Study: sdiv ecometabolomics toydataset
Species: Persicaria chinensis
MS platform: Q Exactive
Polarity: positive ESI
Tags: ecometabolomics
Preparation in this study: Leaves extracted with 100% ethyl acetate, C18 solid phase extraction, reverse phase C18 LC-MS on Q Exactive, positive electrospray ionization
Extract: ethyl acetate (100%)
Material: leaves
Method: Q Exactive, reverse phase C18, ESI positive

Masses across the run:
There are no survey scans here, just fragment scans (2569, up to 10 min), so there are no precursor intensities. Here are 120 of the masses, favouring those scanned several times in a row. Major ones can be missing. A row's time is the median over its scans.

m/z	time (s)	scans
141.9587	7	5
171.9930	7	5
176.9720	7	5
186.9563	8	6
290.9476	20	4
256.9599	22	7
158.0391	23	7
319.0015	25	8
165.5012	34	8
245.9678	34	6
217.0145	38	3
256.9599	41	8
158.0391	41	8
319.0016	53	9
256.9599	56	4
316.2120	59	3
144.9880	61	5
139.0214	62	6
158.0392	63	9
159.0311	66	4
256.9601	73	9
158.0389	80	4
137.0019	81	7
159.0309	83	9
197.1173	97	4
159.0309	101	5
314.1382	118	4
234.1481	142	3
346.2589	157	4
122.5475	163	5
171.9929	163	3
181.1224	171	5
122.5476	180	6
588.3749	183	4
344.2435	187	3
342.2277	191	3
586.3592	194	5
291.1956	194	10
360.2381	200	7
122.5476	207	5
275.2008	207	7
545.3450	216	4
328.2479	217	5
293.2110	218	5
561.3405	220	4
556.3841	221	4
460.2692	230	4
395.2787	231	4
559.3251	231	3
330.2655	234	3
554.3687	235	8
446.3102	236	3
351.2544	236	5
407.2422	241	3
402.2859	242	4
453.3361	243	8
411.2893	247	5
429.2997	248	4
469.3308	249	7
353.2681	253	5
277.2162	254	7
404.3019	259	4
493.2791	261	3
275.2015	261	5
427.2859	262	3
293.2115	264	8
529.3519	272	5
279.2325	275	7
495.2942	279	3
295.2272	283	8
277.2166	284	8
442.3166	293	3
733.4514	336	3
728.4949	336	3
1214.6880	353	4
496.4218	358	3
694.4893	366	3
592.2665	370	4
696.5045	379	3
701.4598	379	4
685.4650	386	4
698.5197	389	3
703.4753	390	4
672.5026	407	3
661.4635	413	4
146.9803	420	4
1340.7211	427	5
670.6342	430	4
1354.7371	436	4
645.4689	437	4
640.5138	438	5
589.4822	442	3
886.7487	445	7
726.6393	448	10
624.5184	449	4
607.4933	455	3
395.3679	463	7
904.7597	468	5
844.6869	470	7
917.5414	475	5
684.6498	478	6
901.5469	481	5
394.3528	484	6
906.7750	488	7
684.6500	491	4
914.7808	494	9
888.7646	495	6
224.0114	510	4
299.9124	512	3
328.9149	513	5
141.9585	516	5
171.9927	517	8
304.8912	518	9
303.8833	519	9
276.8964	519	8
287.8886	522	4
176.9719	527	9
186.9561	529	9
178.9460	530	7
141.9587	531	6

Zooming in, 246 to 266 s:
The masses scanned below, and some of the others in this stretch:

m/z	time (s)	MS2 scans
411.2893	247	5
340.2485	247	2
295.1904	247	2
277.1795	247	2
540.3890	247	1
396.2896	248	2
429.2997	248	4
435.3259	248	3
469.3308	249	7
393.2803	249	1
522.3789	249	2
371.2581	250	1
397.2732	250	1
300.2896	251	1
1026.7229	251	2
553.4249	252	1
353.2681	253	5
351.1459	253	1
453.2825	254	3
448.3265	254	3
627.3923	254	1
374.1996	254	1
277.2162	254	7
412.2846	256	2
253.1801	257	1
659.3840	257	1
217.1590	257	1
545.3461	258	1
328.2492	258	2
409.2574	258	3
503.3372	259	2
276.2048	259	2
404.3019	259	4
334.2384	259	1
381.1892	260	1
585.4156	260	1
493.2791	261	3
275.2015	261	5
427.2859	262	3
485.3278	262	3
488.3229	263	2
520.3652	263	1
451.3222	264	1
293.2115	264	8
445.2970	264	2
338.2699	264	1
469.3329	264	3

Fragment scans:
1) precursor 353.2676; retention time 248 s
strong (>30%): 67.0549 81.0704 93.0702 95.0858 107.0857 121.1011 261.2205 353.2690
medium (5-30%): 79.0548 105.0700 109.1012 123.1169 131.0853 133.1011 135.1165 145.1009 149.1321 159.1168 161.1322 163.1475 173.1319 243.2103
Tentatively the lipid MG 18:3 (C21H36O4, [M+H]+). Confidence 0.51.
Peaks:
- 353.2690 precursor
- 261.2205 C18H29O+ (loss of C3H8O3)
- 243.2103 C18H27+
- 173.1319 C13H17+
- 163.1475 C12H19+
- 161.1322 C12H17+
- 159.1168 C12H15+
- 149.1321 C11H17+
- 145.1009 C11H13+
- 135.1165 C10H15+
- 133.1011 C10H13+
- 131.0853 C10H11+
- 123.1169 C9H15+
- 121.1011 C9H13+
- 109.1012 C8H13+
- 107.0857 C8H11+
- 105.0700 C8H9+
- 95.0858 C7H11+
- 93.0702 C7H9+
- 81.0704 C6H9+
- 79.0548 C6H7+
- 67.0549 C5H7+

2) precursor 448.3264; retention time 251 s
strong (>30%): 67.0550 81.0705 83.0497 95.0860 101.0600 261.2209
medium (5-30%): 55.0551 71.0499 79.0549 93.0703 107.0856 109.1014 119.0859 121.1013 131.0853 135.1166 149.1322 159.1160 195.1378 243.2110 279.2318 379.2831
Formula candidates: C23H46NO7+ 0.59. Assuming C23H46NO7+: peaks explained: 243.2110 C18H27+, 195.1378 C12H19O2+, 149.1322 C11H17+, 135.1166 C10H15+, 131.0853 C10H11+, 121.1013 C9H13+, 119.0859 C9H11+, 109.1014 C8H13+, 107.0856 C8H11+, 101.0600 C5H9O2+, 95.0860 C7H11+, 93.0703 C7H9+, 83.0497 C5H7O+, 81.0705 C6H9+, 79.0549 C6H7+, 71.0499 C4H7O+, 67.0550 C5H7+, 55.0551 C4H7+.

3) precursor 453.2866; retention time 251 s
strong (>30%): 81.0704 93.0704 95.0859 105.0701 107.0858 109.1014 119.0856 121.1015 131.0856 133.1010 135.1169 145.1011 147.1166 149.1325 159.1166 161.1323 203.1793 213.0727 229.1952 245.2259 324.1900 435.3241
Low-mass fragments fit 161.1323 C12H17+, 159.1166 C12H15+, 149.1325 C11H17+, 147.1166 C11H15+, 145.1011 C11H13+, 135.1169 C10H15+, 133.1010 C10H13+, 131.0856 C10H11+, 121.1015 C9H13+, 119.0856 C9H11+, 109.1014 C8H13+, 107.0858 C8H11+, 105.0701 C8H9+, 95.0859 C7H11+, 93.0704 C7H9+, 81.0704 C6H9+. Formula candidates: C26H37N4O3+ 0.12.

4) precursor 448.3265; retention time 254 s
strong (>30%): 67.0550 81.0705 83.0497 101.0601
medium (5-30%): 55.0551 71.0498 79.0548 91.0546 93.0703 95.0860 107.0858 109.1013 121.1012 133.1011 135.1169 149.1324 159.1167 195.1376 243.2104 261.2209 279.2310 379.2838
Ion formula probably C23H46NO7+. This ion alone may not settle the call. Confidence 0.74.
Peaks:
- 243.2104 C18H27+
- 195.1376 C12H19O2+
- 159.1167 C12H15+
- 149.1324 C11H17+
- 135.1169 C10H15+
- 133.1011 C10H13+
- 121.1012 C9H13+
- 109.1013 C8H13+
- 107.0858 C8H11+
- 101.0601 C5H9O2+
- 95.0860 C7H11+
- 93.0703 C7H9+
- 91.0546 C7H7+
- 83.0497 C5H7O+
- 81.0705 C6H9+
- 79.0548 C6H7+
- 71.0498 C4H7O+
- 67.0550 C5H7+
- 55.0551 C4H7+

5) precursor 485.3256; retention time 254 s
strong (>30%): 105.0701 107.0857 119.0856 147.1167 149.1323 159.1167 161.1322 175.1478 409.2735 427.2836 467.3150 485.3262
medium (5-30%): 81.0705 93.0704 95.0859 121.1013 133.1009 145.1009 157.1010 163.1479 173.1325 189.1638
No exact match. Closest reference: Asiatic Acid, CC1CCC2(C(=O)O)CCC3(C)C(=CCC4C5(C)CC(O)C(O)C(C)(CO)C5CCC43C)C2C1C ([M+H-H2O]+ 471.3469), shifted by +13.9793 (+O -H2). Ion formula C30H45O5+. The scaffold is a hypothesis.
Peaks:
- 485.3262 precursor
- 467.3150 C30H43O4+ (loss of H2O)
- 189.1638 C14H21+
- 175.1478 C13H19+
- 173.1325 C13H17+
- 163.1479 C12H19+
- 161.1322 C12H17+
- 159.1167 C12H15+
- 157.1010 C12H13+
- 149.1323 C11H17+
- 147.1167 C11H15+
- 145.1009 C11H13+
- 133.1009 C10H13+
- 121.1013 C9H13+
- 119.0856 C9H11+
- 107.0857 C8H11+
- 105.0701 C8H9+
- 95.0859 C7H11+
- 93.0704 C7H9+
- 81.0705 C6H9+

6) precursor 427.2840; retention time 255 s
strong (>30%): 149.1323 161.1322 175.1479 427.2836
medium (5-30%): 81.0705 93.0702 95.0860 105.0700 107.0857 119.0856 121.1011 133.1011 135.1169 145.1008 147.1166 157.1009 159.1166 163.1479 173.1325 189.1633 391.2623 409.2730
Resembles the [M+H-H2O]+ spectrum of 9-acetyl-17-hydroxy-10,14-dimethyl-20-oxahexacyclo[11.9.0.0<2,10>.0<4,9>.0<14, 19>.0<19,21>]docosane (CC(=O)C12CCCCC1CC1C3CC4OC45CC(O)CCC5(C)C3CCC12C, m/z 369.2788); the precursor differs by +C2H2O2. Ion formula C27H39O4+. The scaffold is a hypothesis.
Peaks:
- 427.2836 precursor
- 409.2730 C27H37O3+ (loss of H2O)
- 391.2623 C27H35O2+ (loss of 2 H2O)
- 175.1479 C13H19+
- 173.1325 C13H17+
- 161.1322 C12H17+
- 159.1166 C12H15+
- 157.1009 C12H13+
- 149.1323 C11H17+
- 147.1166 C11H15+
- 145.1008 C11H13+
- 135.1169 C10H15+
- 133.1011 C10H13+
- 121.1011 C9H13+
- 119.0856 C9H11+
- 107.0857 C8H11+
- 105.0700 C8H9+
- 95.0860 C7H11+
- 93.0702 C7H9+
- 81.0705 C6H9+

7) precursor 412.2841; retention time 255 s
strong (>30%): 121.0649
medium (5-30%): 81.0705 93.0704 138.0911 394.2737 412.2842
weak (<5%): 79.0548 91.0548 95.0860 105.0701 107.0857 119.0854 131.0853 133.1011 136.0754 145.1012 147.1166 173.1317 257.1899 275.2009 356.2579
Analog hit: FA 18:4 amide of tyramine | [M+H]+ | delta +15.9949 | +O. So [M+H]+ of C26H37NO3. Reads as an extra oxygen (hydroxylated or oxidized form). The formula is firmer than the structure.
Peaks:
- 412.2842 precursor
- 275.2009 C18H27O2+
- 257.1899 C18H25O+
- 173.1317 C13H17+
- 147.1166 C11H15+
- 145.1012 C11H13+
- 138.0911 C8H12NO+
- 136.0754 C8H10NO+
- 133.1011 C10H13+
- 131.0853 C10H11+
- 121.0649 C8H9O+
- 119.0854 C9H11+
- 107.0857 C8H11+
- 105.0701 C8H9+
- 95.0860 C7H11+
- 93.0704 C7H9+
- 91.0548 C7H7+
- 81.0705 C6H9+
- 79.0548 C6H7+

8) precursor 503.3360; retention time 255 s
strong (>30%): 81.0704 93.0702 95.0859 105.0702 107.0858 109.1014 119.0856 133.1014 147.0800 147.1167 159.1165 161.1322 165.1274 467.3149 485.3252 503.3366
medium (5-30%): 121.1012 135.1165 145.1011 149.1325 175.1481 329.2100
Ion formula C30H47O6+; adduct and structure open. Confidence 1.00.
Peaks:
- 503.3366 precursor
- 485.3252 C30H45O5+ (loss of H2O)
- 467.3149 C30H43O4+ (loss of 2 H2O)
- 329.2100 C21H29O3+
- 175.1481 C13H19+
- 165.1274 C11H17O+
- 161.1322 C12H17+
- 159.1165 C12H15+
- 149.1325 C11H17+
- 147.1167 C11H15+
- 147.0800 C10H11O+
- 145.1011 C11H13+
- 135.1165 C10H15+
- 133.1014 C10H13+
- 121.1012 C9H13+
- 119.0856 C9H11+
- 109.1014 C8H13+
- 107.0858 C8H11+
- 105.0702 C8H9+
- 95.0859 C7H11+
- 93.0702 C7H9+
- 81.0704 C6H9+

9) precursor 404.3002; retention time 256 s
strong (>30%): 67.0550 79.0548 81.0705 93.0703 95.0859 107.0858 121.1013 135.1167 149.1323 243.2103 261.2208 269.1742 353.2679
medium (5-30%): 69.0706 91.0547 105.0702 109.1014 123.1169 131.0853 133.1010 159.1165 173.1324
C21H42NO6+; most likely C21H38O6 as [M+NH4]+. No structure assigned. Confidence 0.98.
Peaks:
- 261.2208 C18H29O+
- 243.2103 C18H27+
- 173.1324 C13H17+
- 159.1165 C12H15+
- 149.1323 C11H17+
- 135.1167 C10H15+
- 133.1010 C10H13+
- 131.0853 C10H11+
- 123.1169 C9H15+
- 121.1013 C9H13+
- 109.1014 C8H13+
- 107.0858 C8H11+
- 105.0702 C8H9+
- 95.0859 C7H11+
- 93.0703 C7H9+
- 91.0547 C7H7+
- 81.0705 C6H9+
- 79.0548 C6H7+
- 69.0706 C5H9+
- 67.0550 C5H7+

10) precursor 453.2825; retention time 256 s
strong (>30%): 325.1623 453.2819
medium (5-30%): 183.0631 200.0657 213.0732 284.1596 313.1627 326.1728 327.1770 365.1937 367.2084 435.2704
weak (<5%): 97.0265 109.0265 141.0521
Ion formula probably C23H42NaO7+. Confidence 0.78.
Peaks:
- 453.2819 precursor
- 435.2704 C23H40NaO6+ (loss of H2O)
- 367.2084 C18H32NaO6+ (loss of C5H10O)
- 365.1937 C18H30NaO6+ (loss of C5H12O)
- 327.1770 C15H28NaO6+
- 325.1623 C15H26NaO6+
- 313.1627 C14H26NaO6+
- 213.0732 C8H14NaO5+
- 183.0631 C7H12NaO4+
- 141.0521 C5H10NaO3+
- 97.0265 C3H6NaO2+

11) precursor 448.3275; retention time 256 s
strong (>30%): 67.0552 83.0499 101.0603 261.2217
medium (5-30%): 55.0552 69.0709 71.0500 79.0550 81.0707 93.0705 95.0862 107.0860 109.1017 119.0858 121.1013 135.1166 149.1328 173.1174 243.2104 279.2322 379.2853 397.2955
Ion formula probably C23H46NO7+. This ion alone may not settle the call. Confidence 0.77.
Peaks:
- 243.2104 C18H27+
- 173.1174 C9H17O3+
- 149.1328 C11H17+
- 135.1166 C10H15+
- 121.1013 C9H13+
- 119.0858 C9H11+
- 109.1017 C8H13+
- 107.0860 C8H11+
- 101.0603 C5H9O2+
- 95.0862 C7H11+
- 93.0705 C7H9+
- 83.0499 C5H7O+
- 81.0707 C6H9+
- 79.0550 C6H7+
- 71.0500 C4H7O+
- 69.0709 C5H9+
- 67.0552 C5H7+
- 55.0552 C4H7+

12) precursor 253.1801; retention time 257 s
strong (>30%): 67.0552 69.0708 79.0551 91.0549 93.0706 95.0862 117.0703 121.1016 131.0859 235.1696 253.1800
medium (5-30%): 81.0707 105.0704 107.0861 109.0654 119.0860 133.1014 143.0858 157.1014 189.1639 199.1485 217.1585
Ion formula C15H25O3+; adduct and structure open. Confidence 1.00.
Peaks:
- 253.1800 precursor
- 235.1696 C15H23O2+ (loss of H2O)
- 217.1585 C15H21O+ (loss of 2 H2O)
- 199.1485 C15H19+ (loss of 3 H2O)
- 189.1639 C14H21+ (loss of CH2O2 + H2O)
- 157.1014 C12H13+
- 133.1014 C10H13+
- 131.0859 C10H11+
- 121.1016 C9H13+
- 119.0860 C9H11+
- 117.0703 C9H9+
- 109.0654 C7H9O+
- 107.0861 C8H11+
- 105.0704 C8H9+
- 95.0862 C7H11+
- 93.0706 C7H9+
- 91.0549 C7H7+
- 81.0707 C6H9+
- 79.0551 C6H7+
- 69.0708 C5H9+
- 67.0552 C5H7+

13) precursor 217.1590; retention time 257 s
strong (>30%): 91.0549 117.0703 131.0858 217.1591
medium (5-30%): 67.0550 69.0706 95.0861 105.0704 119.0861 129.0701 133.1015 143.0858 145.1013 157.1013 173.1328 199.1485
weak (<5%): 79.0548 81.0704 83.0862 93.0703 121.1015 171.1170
Ion formula C15H21O+; adduct and structure open. Confidence 1.00.
Peaks:
- 217.1591 precursor
- 199.1485 C15H19+ (loss of H2O)
- 173.1328 C13H17+ (loss of C2H4O)
- 171.1170 C13H15+ (loss of C2H6O)
- 157.1013 C12H13+ (loss of C3H8O)
- 145.1013 C11H13+ (loss of C4H8O)
- 143.0858 C11H11+ (loss of C4H10O)
- 133.1015 C10H13+ (loss of C5H8O)
- 131.0858 C10H11+ (loss of C5H10O)
- 129.0701 C10H9+ (loss of C5H12O)
- 121.1015 C9H13+ (loss of C6H8O)
- 119.0861 C9H11+ (loss of C6H10O)
- 117.0703 C9H9+
- 105.0704 C8H9+
- 95.0861 C7H11+
- 91.0549 C7H7+
- 83.0862 C6H11+
- 81.0704 C6H9+
- 69.0706 C5H9+
- 67.0550 C5H7+

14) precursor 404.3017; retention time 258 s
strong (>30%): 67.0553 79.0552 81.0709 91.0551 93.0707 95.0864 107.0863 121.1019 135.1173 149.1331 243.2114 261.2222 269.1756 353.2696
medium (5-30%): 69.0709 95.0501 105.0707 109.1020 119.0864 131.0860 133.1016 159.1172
C21H42NO6+; most likely C21H38O6 as [M+NH4]+. No structure assigned. Confidence 0.98.
Peaks:
- 261.2222 C18H29O+
- 243.2114 C18H27+
- 159.1172 C12H15+
- 149.1331 C11H17+
- 135.1173 C10H15+
- 133.1016 C10H13+
- 131.0860 C10H11+
- 121.1019 C9H13+
- 119.0864 C9H11+
- 109.1020 C8H13+
- 107.0863 C8H11+
- 105.0707 C8H9+
- 95.0864 C7H11+
- 95.0501 C6H7O+
- 93.0707 C7H9+
- 91.0551 C7H7+
- 81.0709 C6H9+
- 79.0552 C6H7+
- 69.0709 C5H9+
- 67.0553 C5H7+

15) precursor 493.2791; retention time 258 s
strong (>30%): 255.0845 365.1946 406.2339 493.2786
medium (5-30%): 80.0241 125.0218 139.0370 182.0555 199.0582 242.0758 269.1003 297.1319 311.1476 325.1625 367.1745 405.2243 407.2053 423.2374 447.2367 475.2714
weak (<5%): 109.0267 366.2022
Ion formula probably C25H42NaO8+. This ion alone may not settle the call. Confidence 0.63.
Peaks:
- 493.2786 precursor
- 447.2367 C23H36NaO7+ (loss of C2H6O)
- 405.2243 C21H34NaO6+ (loss of C4H8O2)
- 325.1625 C15H26NaO6+
- 297.1319 C13H22NaO6+
- 269.1003 C11H18NaO6+
- 255.0845 C10H16NaO6+
- 199.0582 C7H12NaO5+
- 139.0370 C5H8NaO3+
- 125.0218 C4H6NaO3+

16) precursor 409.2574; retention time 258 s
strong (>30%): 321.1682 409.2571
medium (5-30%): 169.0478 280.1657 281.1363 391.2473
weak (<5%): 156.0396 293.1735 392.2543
Comes out with scan 9, and together they fit one molecule, C21H38O6, as [M+NH4]+ there and [M+Na]+ here. The ion is then C21H38NaO6+.
Peaks:
- 409.2571 precursor
- 391.2473 C21H36NaO5+ (loss of H2O)
- 321.1682 C16H26NaO5+ (loss of C5H12O)
- 281.1363 C13H22NaO5+
- 169.0478 C6H10NaO4+

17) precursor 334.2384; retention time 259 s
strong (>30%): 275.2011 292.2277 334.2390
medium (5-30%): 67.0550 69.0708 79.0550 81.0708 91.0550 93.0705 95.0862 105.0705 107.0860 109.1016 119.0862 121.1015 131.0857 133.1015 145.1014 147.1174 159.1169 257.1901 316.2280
Ion formula C20H32NO3+; adduct and structure open. Confidence 1.00.
Peaks:
- 334.2390 precursor
- 316.2280 C20H30NO2+ (loss of H2O)
- 292.2277 C18H30NO2+ (loss of C2H2O)
- 275.2011 C18H27O2+ (loss of C2H5NO)
- 257.1901 C18H25O+ (loss of C2H7NO2)
- 159.1169 C12H15+
- 147.1174 C11H15+
- 145.1014 C11H13+
- 133.1015 C10H13+
- 131.0857 C10H11+
- 121.1015 C9H13+
- 119.0862 C9H11+
- 109.1016 C8H13+
- 107.0860 C8H11+
- 105.0705 C8H9+
- 95.0862 C7H11+
- 93.0705 C7H9+
- 91.0550 C7H7+
- 81.0708 C6H9+
- 79.0550 C6H7+
- 69.0708 C5H9+
- 67.0550 C5H7+

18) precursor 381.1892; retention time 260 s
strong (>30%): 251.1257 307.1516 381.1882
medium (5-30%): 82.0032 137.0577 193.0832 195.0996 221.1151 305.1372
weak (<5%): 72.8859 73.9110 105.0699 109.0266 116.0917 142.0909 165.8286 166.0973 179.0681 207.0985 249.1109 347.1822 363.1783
Formula candidates: C18H30NaO7+ 0.37.

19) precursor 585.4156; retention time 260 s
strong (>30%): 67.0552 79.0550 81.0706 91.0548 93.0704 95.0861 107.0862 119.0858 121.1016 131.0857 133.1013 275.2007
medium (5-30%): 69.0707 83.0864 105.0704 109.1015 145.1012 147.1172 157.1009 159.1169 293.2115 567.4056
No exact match. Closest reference: alisol A 24-acetate, CC(=O)OC(C(O)CC(C)C1=C2CC(O)C3C4(C)CCC(=O)C(C)(C)C4CCC3(C)C2(C)CC1)C(C)(C)O ([M+H-H2O]+ 515.3731), shifted by +70.0419 (+C4H6O). Ion formula C36H57O6+. The scaffold is a hypothesis.
Peaks:
- 159.1169 C12H15+
- 157.1009 C12H13+
- 147.1172 C11H15+
- 145.1012 C11H13+
- 133.1013 C10H13+
- 131.0857 C10H11+
- 121.1016 C9H13+
- 119.0858 C9H11+
- 109.1015 C8H13+
- 107.0862 C8H11+
- 105.0704 C8H9+
- 95.0861 C7H11+
- 93.0704 C7H9+
- 91.0548 C7H7+
- 81.0706 C6H9+
- 79.0550 C6H7+
- 69.0707 C5H9+
- 67.0552 C5H7+

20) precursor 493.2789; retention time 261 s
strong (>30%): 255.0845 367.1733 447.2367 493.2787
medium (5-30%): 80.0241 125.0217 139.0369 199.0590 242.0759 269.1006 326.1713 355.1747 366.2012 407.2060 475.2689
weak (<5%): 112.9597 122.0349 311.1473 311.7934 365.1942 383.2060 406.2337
C25H42NaO8+; most likely C25H42O8 as [M+Na]+. No structure assigned. This ion alone may not settle the call. Confidence 0.81.
Peaks:
- 493.2787 precursor
- 475.2689 C25H40NaO7+ (loss of H2O)
- 447.2367 C23H36NaO7+ (loss of C2H6O)
- 367.1733 C17H28NaO7+
- 311.1473 C14H24NaO6+
- 269.1006 C11H18NaO6+
- 255.0845 C10H16NaO6+
- 199.0590 C7H12NaO5+
- 139.0369 C5H8NaO3+
- 125.0217 C4H6NaO3+

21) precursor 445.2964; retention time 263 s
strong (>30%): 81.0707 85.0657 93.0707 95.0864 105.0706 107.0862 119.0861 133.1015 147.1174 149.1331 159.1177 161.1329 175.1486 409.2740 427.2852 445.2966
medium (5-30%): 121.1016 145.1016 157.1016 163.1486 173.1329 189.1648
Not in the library, but it fragments like 9-acetyl-17-hydroxy-10,14-dimethyl-20-oxahexacyclo[11.9.0.0<2,10>.0<4,9>.0<14, 19>.0<19,21>]docosane (CC(=O)C12CCCCC1CC1C3CC4OC45CC(O)CCC5(C)C3CCC12C) offset by +58.0055 = +C2H2O2. So [M+H]+ of C27H40O5. The formula is firmer than the structure.
Peaks:
- 445.2966 precursor
- 427.2852 C27H39O4+ (loss of H2O)
- 409.2740 C27H37O3+ (loss of 2 H2O)
- 175.1486 C13H19+
- 173.1329 C13H17+
- 161.1329 C12H17+
- 159.1177 C12H15+
- 157.1016 C12H13+
- 149.1331 C11H17+
- 147.1174 C11H15+
- 145.1016 C11H13+
- 133.1015 C10H13+
- 121.1016 C9H13+
- 119.0861 C9H11+
- 107.0862 C8H11+
- 105.0706 C8H9+
- 95.0864 C7H11+
- 93.0707 C7H9+
- 81.0707 C6H9+

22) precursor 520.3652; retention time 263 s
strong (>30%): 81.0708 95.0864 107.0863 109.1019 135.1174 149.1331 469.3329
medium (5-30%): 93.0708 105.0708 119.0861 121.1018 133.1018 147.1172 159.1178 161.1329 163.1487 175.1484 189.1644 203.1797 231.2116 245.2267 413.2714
Low-mass fragments fit 163.1487 C12H19+, 161.1329 C12H17+, 159.1178 C12H15+, 149.1331 C11H17+, 147.1172 C11H15+, 135.1174 C10H15+, 133.1018 C10H13+, 121.1018 C9H13+, 119.0861 C9H11+, 109.1019 C8H13+, 107.0863 C8H11+, 105.0708 C8H9+, 95.0864 C7H11+, 93.0708 C7H9+, 81.0708 C6H9+. Formula candidates: C30H50NO6+ 0.34; C27H54NO6S+ 0.24.

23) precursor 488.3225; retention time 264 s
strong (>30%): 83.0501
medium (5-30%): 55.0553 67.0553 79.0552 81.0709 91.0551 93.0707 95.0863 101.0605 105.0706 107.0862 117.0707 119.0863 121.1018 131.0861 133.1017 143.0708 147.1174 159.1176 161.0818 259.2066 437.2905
Comes out with scan 20, and together they fit one molecule, C25H42O8, as [M+Na]+ there and [M+NH4]+ here. That would make the ion C25H46NO8+.
Peaks:
- 259.2066 C18H27O+
- 161.0818 C7H13O4+
- 159.1176 C12H15+
- 147.1174 C11H15+
- 143.0708 C7H11O3+
- 133.1017 C10H13+
- 131.0861 C10H11+
- 121.1018 C9H13+
- 119.0863 C9H11+
- 117.0707 C9H9+
- 107.0862 C8H11+
- 105.0706 C8H9+
- 101.0605 C5H9O2+
- 95.0863 C7H11+
- 93.0707 C7H9+
- 91.0551 C7H7+
- 83.0501 C5H7O+
- 81.0709 C6H9+
- 79.0552 C6H7+
- 67.0553 C5H7+
- 55.0553 C4H7+

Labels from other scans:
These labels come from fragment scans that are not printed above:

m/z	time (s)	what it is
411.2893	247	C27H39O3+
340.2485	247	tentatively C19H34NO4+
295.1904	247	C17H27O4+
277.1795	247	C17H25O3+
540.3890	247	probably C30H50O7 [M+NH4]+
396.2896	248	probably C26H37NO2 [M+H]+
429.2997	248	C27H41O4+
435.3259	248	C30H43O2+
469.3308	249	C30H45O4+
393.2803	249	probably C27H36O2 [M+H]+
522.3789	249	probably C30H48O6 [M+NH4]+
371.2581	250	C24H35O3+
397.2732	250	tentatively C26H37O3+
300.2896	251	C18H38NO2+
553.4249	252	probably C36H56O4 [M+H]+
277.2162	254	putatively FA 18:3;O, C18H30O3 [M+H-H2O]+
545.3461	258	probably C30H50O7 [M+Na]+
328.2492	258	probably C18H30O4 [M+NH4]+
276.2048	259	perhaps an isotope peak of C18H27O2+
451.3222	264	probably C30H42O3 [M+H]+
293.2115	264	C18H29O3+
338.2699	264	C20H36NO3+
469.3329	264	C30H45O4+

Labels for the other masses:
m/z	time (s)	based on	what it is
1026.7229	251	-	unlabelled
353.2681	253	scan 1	tentatively MG 18:3, C21H36O4 [M+H]+
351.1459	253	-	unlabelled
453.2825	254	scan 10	tentatively C23H42NaO7+
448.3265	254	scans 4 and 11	tentatively C23H46NO7+
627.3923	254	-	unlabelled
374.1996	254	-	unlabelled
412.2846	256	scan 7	probably C26H37NO3 [M+H]+
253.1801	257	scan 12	C15H25O3+
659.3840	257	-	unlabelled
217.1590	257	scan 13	C15H21O+
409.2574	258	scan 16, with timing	probably [M+Na]+ of the molecule that gives 404.3019 (C21H38O6)
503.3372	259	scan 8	C30H47O6+
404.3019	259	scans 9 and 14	probably C21H38O6 [M+NH4]+
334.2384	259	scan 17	C20H32NO3+
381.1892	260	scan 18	unlabelled
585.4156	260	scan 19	C36H57O6+
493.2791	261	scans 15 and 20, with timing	probably [M+Na]+ of the molecule that gives 488.3229 (C25H42O8)
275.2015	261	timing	probably [M+H-2H2O]+ of the molecule that gives 328.2492 (C18H30O4)
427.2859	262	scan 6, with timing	probably [M+H-H2O]+ of the molecule that gives 445.2970 (C27H40O5)
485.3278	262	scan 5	C30H45O5+
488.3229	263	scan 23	probably C25H42O8 [M+NH4]+
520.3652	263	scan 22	unlabelled
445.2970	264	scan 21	probably C27H40O5 [M+H]+

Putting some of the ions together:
- At 258 s, 2 masses probably come from one molecule, C18H30O4: 328.2492 [M+NH4]+ and 275.2015 [M+H-2H2O]+.
- At 259 s, 2 masses probably come from one molecule, C21H38O6: 404.3019 [M+NH4]+ and 409.2574 [M+Na]+.
- At 263 s, 2 masses probably come from one molecule, C25H42O8: 488.3229 [M+NH4]+ and 493.2791 [M+Na]+.
- At 264 s, 2 masses probably come from one molecule, C27H40O5: 445.2970 [M+H]+ and 427.2859 [M+H-H2O]+.